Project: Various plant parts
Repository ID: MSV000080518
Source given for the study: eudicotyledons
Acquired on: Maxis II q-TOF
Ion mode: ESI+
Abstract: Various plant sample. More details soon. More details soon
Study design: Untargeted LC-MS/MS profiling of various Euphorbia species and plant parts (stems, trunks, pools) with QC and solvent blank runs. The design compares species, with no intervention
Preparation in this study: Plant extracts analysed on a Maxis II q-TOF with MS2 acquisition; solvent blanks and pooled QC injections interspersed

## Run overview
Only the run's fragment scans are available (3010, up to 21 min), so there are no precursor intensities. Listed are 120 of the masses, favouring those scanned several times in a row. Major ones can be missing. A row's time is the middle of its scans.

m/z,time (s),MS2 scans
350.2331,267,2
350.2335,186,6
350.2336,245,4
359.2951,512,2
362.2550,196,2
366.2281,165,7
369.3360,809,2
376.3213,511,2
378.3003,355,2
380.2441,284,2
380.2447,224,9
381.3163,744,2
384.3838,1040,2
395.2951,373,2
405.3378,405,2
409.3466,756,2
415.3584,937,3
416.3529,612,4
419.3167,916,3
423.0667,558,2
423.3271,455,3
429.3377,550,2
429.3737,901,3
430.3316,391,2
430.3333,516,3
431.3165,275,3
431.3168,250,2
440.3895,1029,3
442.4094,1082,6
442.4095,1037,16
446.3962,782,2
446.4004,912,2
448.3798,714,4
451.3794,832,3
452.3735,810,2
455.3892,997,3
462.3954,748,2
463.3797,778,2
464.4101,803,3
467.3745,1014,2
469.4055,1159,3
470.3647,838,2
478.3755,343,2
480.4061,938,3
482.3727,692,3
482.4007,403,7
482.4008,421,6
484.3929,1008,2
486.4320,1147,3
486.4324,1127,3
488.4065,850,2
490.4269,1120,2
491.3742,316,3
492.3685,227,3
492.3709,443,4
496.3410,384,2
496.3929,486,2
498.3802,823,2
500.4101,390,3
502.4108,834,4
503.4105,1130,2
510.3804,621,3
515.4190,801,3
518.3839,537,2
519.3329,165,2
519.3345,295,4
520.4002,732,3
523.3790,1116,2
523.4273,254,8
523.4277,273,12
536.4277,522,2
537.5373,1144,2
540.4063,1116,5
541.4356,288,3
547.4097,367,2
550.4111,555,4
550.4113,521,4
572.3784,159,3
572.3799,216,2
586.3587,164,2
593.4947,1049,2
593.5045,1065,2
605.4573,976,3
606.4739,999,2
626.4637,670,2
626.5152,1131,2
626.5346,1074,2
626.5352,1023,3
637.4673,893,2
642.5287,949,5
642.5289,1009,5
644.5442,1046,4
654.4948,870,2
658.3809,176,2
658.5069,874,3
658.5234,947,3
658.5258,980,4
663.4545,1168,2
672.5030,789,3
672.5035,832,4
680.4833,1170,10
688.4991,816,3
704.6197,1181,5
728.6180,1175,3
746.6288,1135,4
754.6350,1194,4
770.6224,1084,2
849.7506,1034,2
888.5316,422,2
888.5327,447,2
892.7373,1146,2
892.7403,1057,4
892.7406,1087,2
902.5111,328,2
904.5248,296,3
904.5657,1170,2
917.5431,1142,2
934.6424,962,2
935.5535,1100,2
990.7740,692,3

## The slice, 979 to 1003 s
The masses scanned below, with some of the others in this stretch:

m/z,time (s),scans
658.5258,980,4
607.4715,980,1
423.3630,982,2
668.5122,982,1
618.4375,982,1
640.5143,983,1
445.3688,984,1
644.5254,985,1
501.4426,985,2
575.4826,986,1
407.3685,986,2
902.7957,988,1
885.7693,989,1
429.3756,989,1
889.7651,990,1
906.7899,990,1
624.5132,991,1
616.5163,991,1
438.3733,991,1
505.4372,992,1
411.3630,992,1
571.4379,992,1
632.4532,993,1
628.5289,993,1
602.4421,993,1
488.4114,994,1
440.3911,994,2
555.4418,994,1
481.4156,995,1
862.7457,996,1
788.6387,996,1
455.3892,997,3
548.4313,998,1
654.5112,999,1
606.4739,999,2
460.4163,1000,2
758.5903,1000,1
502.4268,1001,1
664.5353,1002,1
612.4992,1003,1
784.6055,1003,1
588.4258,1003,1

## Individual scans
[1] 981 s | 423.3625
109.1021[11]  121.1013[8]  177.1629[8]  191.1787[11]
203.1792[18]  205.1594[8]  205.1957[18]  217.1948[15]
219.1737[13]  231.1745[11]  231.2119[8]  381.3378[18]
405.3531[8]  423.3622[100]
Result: The ion is C30H47O+. Class: Prenol lipids.

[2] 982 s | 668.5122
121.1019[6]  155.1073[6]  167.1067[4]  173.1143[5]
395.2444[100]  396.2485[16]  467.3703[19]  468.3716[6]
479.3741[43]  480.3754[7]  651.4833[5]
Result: Small ions: 155.1073 C9H15O2+. No formula scored well. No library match.

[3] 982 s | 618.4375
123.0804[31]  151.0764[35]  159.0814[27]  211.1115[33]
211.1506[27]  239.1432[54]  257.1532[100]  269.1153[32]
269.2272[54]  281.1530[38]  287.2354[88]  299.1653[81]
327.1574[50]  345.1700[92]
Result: Assigned ions: 345.1700 C20H25O5+, 299.1653 C19H23O3+, 287.2354 C20H31O+, 257.1532 C17H21O2+. Best ion formula, uncertain: C36H60NO7+.
Chance of each structure for C36H56O7 [M+NH4]+: C=C1C(=O)C23CC1CCC2C12COC(OC(=O)CCCCCCCCCCCCCCC)C1C(C)(C)C(O)CC2OC3=O (0.20) | none of these (0.80)

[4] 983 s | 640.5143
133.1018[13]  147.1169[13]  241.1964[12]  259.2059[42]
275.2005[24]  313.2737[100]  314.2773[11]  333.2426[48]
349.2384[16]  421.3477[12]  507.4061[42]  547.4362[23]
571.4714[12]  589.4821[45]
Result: Best ion formula, uncertain: C37H70NO7+. This ion alone may not settle the call.

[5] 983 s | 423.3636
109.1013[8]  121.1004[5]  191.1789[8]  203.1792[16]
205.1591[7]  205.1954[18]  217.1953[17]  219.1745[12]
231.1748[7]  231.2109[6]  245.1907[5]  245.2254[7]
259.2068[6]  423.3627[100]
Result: Fragment formulas: 217.1953 C16H25+, 205.1954 C15H25+, 203.1792 C15H23+. The ion is C30H47O+. Class: Prenol lipids.

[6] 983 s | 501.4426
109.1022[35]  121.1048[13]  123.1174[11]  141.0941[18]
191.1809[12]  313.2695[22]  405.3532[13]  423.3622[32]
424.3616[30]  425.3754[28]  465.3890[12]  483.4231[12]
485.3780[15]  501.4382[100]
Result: The ion is C32H57N2O2+. This ion alone may not settle the call.

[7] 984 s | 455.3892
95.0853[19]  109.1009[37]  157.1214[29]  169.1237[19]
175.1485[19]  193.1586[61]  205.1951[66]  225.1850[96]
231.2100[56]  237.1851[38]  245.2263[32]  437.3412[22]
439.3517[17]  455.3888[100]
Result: The ion is C31H51O2+.

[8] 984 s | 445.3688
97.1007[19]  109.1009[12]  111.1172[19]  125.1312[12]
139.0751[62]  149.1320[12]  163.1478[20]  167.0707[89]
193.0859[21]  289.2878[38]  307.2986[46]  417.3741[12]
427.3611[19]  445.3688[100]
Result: Fragment formulas: 307.2986 C21H39O+, 167.0707 C9H11O3+, 139.0751 C8H11O2+. The ion is C29H49O3+.

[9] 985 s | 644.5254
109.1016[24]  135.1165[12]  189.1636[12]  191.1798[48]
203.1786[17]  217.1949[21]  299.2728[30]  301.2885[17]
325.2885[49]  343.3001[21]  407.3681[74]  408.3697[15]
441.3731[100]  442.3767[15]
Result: Fragment formulas: 441.3731 C30H49O2+, 407.3681 C30H47+, 325.2885 C24H37+, 191.1798 C14H23+. C40H70NO5+; most likely C40H66O5 as [M+NH4]+. No structure assigned.

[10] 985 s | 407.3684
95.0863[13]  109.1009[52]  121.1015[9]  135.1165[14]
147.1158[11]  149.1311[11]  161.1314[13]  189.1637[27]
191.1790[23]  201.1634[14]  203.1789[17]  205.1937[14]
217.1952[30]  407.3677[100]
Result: Assigned ions: 217.1952 C16H25+, 109.1009 C8H13+. The ion is C30H47+. Possibly formed in the source.

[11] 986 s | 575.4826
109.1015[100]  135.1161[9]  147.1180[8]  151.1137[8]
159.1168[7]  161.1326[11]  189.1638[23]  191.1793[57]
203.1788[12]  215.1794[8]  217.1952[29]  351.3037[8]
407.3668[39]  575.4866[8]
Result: Assigned product ions: 407.3668 C30H47+, 217.1952 C16H25+, 203.1788 C15H23+, 191.1793 C14H23+, 189.1638 C14H21+, 109.1015 C8H13+. Best ion formula, uncertain: C40H63O2+.

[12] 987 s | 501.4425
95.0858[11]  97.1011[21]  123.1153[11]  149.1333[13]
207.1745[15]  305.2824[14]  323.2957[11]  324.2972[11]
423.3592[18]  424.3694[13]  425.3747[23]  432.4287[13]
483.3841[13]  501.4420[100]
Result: The ion is C32H57N2O2+. This ion alone may not settle the call.

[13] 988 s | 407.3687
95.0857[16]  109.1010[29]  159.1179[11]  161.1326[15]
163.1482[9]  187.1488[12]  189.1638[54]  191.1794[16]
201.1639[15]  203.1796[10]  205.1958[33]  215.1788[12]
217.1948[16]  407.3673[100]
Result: Fragments: 205.1958 C15H25+, 189.1638 C14H21+. The ion is C30H47+.
Chance of each structure for C30H50O2 [M+H-2H2O]+: Betulin, C=C(C)C1CCC2(CO)CCC3(C)C(CCC4C5(C)CCC(O)C(C)(C)C5CCC43C)C12 (0.13) | none of these (0.87)

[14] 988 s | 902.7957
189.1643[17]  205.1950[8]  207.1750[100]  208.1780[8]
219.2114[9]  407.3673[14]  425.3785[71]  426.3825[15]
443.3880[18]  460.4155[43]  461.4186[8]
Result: C60H104NO4+; most likely C30H50O2 as [2M+NH4]+. No structure assigned. This ion alone may not settle the call.

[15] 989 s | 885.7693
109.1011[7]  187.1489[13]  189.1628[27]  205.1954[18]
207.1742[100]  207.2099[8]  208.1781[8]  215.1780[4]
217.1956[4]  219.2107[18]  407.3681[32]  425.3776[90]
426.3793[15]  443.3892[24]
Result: Appears at about the same time as scan 14, and together they fit one molecule, C30H50O2, as [2M+NH4]+ there and [2M+H]+ here. The ion is then C60H101O4+.

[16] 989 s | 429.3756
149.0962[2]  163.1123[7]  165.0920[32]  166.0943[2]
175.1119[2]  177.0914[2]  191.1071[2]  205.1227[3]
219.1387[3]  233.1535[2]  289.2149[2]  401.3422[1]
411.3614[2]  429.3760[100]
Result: Small ions: 163.1123 C11H15O+, 149.0962 C10H13O+. No formula scored well. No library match.

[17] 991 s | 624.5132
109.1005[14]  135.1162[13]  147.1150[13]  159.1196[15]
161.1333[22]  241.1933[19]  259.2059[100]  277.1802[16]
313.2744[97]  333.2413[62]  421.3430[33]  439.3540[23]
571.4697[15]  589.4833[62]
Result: Small ions: 109.1005 C8H13+. No formula scored well. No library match.

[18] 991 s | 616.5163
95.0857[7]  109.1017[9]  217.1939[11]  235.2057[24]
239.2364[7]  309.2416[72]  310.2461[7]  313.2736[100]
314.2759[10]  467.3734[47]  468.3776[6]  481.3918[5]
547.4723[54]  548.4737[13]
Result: Assigned product ions: 313.2736 C19H37O3+, 309.2416 C19H33O3+, 235.2057 C16H27O+. Best ion formula, uncertain: C35H70NO7+.

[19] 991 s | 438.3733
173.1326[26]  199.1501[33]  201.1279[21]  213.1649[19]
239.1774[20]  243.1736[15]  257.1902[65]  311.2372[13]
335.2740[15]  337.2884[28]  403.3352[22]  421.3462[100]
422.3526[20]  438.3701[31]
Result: Neutral losses: NH3 to 421.3462, H2O + NH3 to 403.3352. Peaks explained: 421.3462 C30H45O+, 403.3352 C30H43+, 337.2884 C25H37+, 257.1902 C18H25O+, 201.1279 C14H17O+, 173.1326 C13H17+. Best ion formula, uncertain: C30H48NO+.

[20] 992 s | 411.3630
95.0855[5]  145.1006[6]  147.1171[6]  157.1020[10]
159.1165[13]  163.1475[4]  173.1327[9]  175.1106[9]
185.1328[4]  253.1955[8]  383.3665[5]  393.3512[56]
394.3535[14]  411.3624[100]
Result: Peaks explained: 393.3512 C29H45+, 253.1955 C19H25+, 173.1327 C13H17+, 159.1165 C12H15+, 157.1020 C12H13+, 145.1006 C11H13+. The ion is C29H47O+.

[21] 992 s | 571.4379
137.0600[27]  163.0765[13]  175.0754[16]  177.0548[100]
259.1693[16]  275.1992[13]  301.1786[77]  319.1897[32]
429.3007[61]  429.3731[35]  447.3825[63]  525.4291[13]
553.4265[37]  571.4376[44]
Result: Fragment formulas: 553.4265 C36H57O4+, 447.3825 C29H51O3+, 429.3731 C29H49O2+, 429.3007 C27H41O4+, 301.1786 C19H25O3+, 177.0548 C10H9O3+. Level 4: C36H59O5+.

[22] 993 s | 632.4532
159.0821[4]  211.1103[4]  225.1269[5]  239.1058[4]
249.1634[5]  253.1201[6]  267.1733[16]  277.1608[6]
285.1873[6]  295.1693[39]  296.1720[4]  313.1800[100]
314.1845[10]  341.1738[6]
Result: Assigned ions: 313.1800 C20H25O3+, 295.1693 C20H23O2+, 267.1733 C19H23O+. Best ion formula, uncertain: C37H62NO7+.

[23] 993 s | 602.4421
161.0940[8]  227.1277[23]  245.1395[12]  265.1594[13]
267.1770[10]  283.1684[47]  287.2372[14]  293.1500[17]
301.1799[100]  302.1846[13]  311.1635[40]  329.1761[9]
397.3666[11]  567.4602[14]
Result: Assigned product ions: 311.1635 C20H23O3+, 301.1799 C19H25O3+, 283.1684 C19H23O2+. C36H60NO6+; most likely C36H56O6 as [M+NH4]+. No structure assigned.

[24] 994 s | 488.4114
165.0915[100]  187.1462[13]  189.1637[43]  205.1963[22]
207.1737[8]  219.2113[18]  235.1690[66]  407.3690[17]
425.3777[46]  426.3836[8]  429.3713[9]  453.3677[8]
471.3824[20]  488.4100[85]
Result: The ion is C31H54NO3+.

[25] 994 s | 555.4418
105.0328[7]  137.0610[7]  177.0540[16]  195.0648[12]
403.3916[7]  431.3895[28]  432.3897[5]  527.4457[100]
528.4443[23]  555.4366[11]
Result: Neutral losses: CO to 527.4457. Formula candidates: C36H59O4+ 0.88. Under C36H59O4+: assigned product ions: 527.4457 C35H59O3+, 431.3895 C29H51O2+, 195.0648 C10H11O4+, 177.0540 C10H9O3+. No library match.

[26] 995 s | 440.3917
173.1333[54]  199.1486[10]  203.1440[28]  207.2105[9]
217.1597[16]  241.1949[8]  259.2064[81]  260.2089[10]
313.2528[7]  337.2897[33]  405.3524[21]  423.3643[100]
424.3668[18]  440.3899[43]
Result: Neutral losses: NH3 to 423.3643, H2O + NH3 to 405.3524. Fragments: 423.3643 C30H47O+, 259.2064 C18H27O+. Best ion formula, uncertain: C30H50NO+.

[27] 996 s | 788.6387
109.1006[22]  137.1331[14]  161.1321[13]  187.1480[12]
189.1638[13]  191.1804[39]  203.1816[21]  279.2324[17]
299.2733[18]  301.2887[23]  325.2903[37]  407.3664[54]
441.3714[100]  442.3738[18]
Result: Small ions: 137.1331 C10H17+, 109.1006 C8H13+. No formula scored well. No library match.

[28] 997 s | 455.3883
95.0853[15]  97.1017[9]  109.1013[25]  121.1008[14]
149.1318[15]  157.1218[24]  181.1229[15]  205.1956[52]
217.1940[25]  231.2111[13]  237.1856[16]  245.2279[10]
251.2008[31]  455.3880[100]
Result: The ion is C31H51O2+.

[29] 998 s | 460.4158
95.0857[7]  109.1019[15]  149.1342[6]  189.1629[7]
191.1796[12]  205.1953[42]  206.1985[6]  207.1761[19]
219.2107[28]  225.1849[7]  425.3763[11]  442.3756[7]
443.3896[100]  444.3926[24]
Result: Assigned product ions: 443.3896 C30H51O2+, 425.3763 C30H49O+, 219.2107 C16H27+, 205.1953 C15H25+, 191.1796 C14H23+, 109.1019 C8H13+. The ion is C30H54NO2+.

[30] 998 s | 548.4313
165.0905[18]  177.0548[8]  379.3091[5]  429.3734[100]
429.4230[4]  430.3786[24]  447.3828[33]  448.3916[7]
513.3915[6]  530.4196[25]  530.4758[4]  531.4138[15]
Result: Assigned product ions: 530.4196 C33H56NO4+, 447.3828 C29H51O3+, 429.3734 C29H49O2+. The ion is C33H58NO5+.

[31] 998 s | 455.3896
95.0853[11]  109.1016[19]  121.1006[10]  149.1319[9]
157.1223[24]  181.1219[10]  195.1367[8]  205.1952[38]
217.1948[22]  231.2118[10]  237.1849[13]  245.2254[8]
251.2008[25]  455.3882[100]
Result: Fragment formulas: 251.2008 C16H27O2+, 217.1948 C16H25+, 205.1952 C15H25+, 157.1223 C9H17O2+. The ion is C31H51O2+.

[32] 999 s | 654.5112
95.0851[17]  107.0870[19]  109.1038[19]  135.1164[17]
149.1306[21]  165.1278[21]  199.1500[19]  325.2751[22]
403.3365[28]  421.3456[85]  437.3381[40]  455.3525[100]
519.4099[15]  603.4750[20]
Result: Best ion formula, uncertain: C41H68NO5+.

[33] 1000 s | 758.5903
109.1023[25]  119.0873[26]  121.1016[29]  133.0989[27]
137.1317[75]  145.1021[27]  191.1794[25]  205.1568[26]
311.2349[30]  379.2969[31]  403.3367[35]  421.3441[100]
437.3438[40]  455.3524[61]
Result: Small ions: 137.1317 C10H17+. No formula scored well. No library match.

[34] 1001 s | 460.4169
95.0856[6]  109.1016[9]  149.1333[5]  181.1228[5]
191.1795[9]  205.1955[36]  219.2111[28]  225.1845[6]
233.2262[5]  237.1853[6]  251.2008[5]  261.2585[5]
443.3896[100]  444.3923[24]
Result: Assigned ions: 443.3896 C30H51O2+, 219.2111 C16H27+, 205.1955 C15H25+. C30H54NO2+; most likely C30H50O2 as [M+NH4]+. No structure assigned.

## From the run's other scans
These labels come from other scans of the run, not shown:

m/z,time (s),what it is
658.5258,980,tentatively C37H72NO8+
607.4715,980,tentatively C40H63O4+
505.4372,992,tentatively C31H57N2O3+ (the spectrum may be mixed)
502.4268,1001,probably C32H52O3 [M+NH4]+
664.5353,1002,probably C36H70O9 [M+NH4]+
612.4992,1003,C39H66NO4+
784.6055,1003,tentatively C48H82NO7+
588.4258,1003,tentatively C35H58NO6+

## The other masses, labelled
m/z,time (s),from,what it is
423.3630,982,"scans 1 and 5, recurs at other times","C30H47O+ (perhaps background, or a peak's tail)"
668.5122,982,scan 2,not assigned
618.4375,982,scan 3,tentatively C36H60NO7+
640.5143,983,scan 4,tentatively C37H70NO7+
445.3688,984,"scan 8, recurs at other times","C29H49O3+ (perhaps background, or a peak's tail)"
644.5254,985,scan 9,probably C40H66O5 [M+NH4]+
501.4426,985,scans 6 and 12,probably C32H57N2O2+
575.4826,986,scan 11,tentatively C40H63O2+
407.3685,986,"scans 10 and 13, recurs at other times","C30H47+ (perhaps background, or a peak's tail)"
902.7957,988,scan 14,probably C30H50O2 [2M+NH4]+
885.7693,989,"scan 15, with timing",probably [2M+H]+ of the molecule that gives 902.7957 (C30H50O2)
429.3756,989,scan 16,not assigned
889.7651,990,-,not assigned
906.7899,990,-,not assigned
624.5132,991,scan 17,not assigned
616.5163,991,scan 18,tentatively C35H70NO7+
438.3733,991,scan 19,tentatively C30H48NO+
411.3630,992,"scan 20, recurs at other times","C29H47O+ (perhaps background, or a peak's tail)"
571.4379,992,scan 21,C36H59O5+
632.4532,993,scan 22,tentatively C37H62NO7+
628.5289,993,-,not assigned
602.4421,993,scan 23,probably C36H56O6 [M+NH4]+
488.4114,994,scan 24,C31H54NO3+
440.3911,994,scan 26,tentatively C30H50NO+
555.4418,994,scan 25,not assigned
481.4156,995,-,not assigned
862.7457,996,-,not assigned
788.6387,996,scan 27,not assigned
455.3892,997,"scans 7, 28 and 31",C31H51O2+
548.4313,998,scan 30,C33H58NO5+
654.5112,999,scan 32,tentatively C41H68NO5+
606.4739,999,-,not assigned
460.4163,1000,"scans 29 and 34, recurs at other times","probably C30H50O2 [M+NH4]+ (perhaps background, or a peak's tail)"
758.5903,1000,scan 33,not assigned

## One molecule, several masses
- At 988 s, 2 masses probably come from one molecule, C30H50O2: 902.7957 [2M+NH4]+ and 885.7693 [2M+H]+.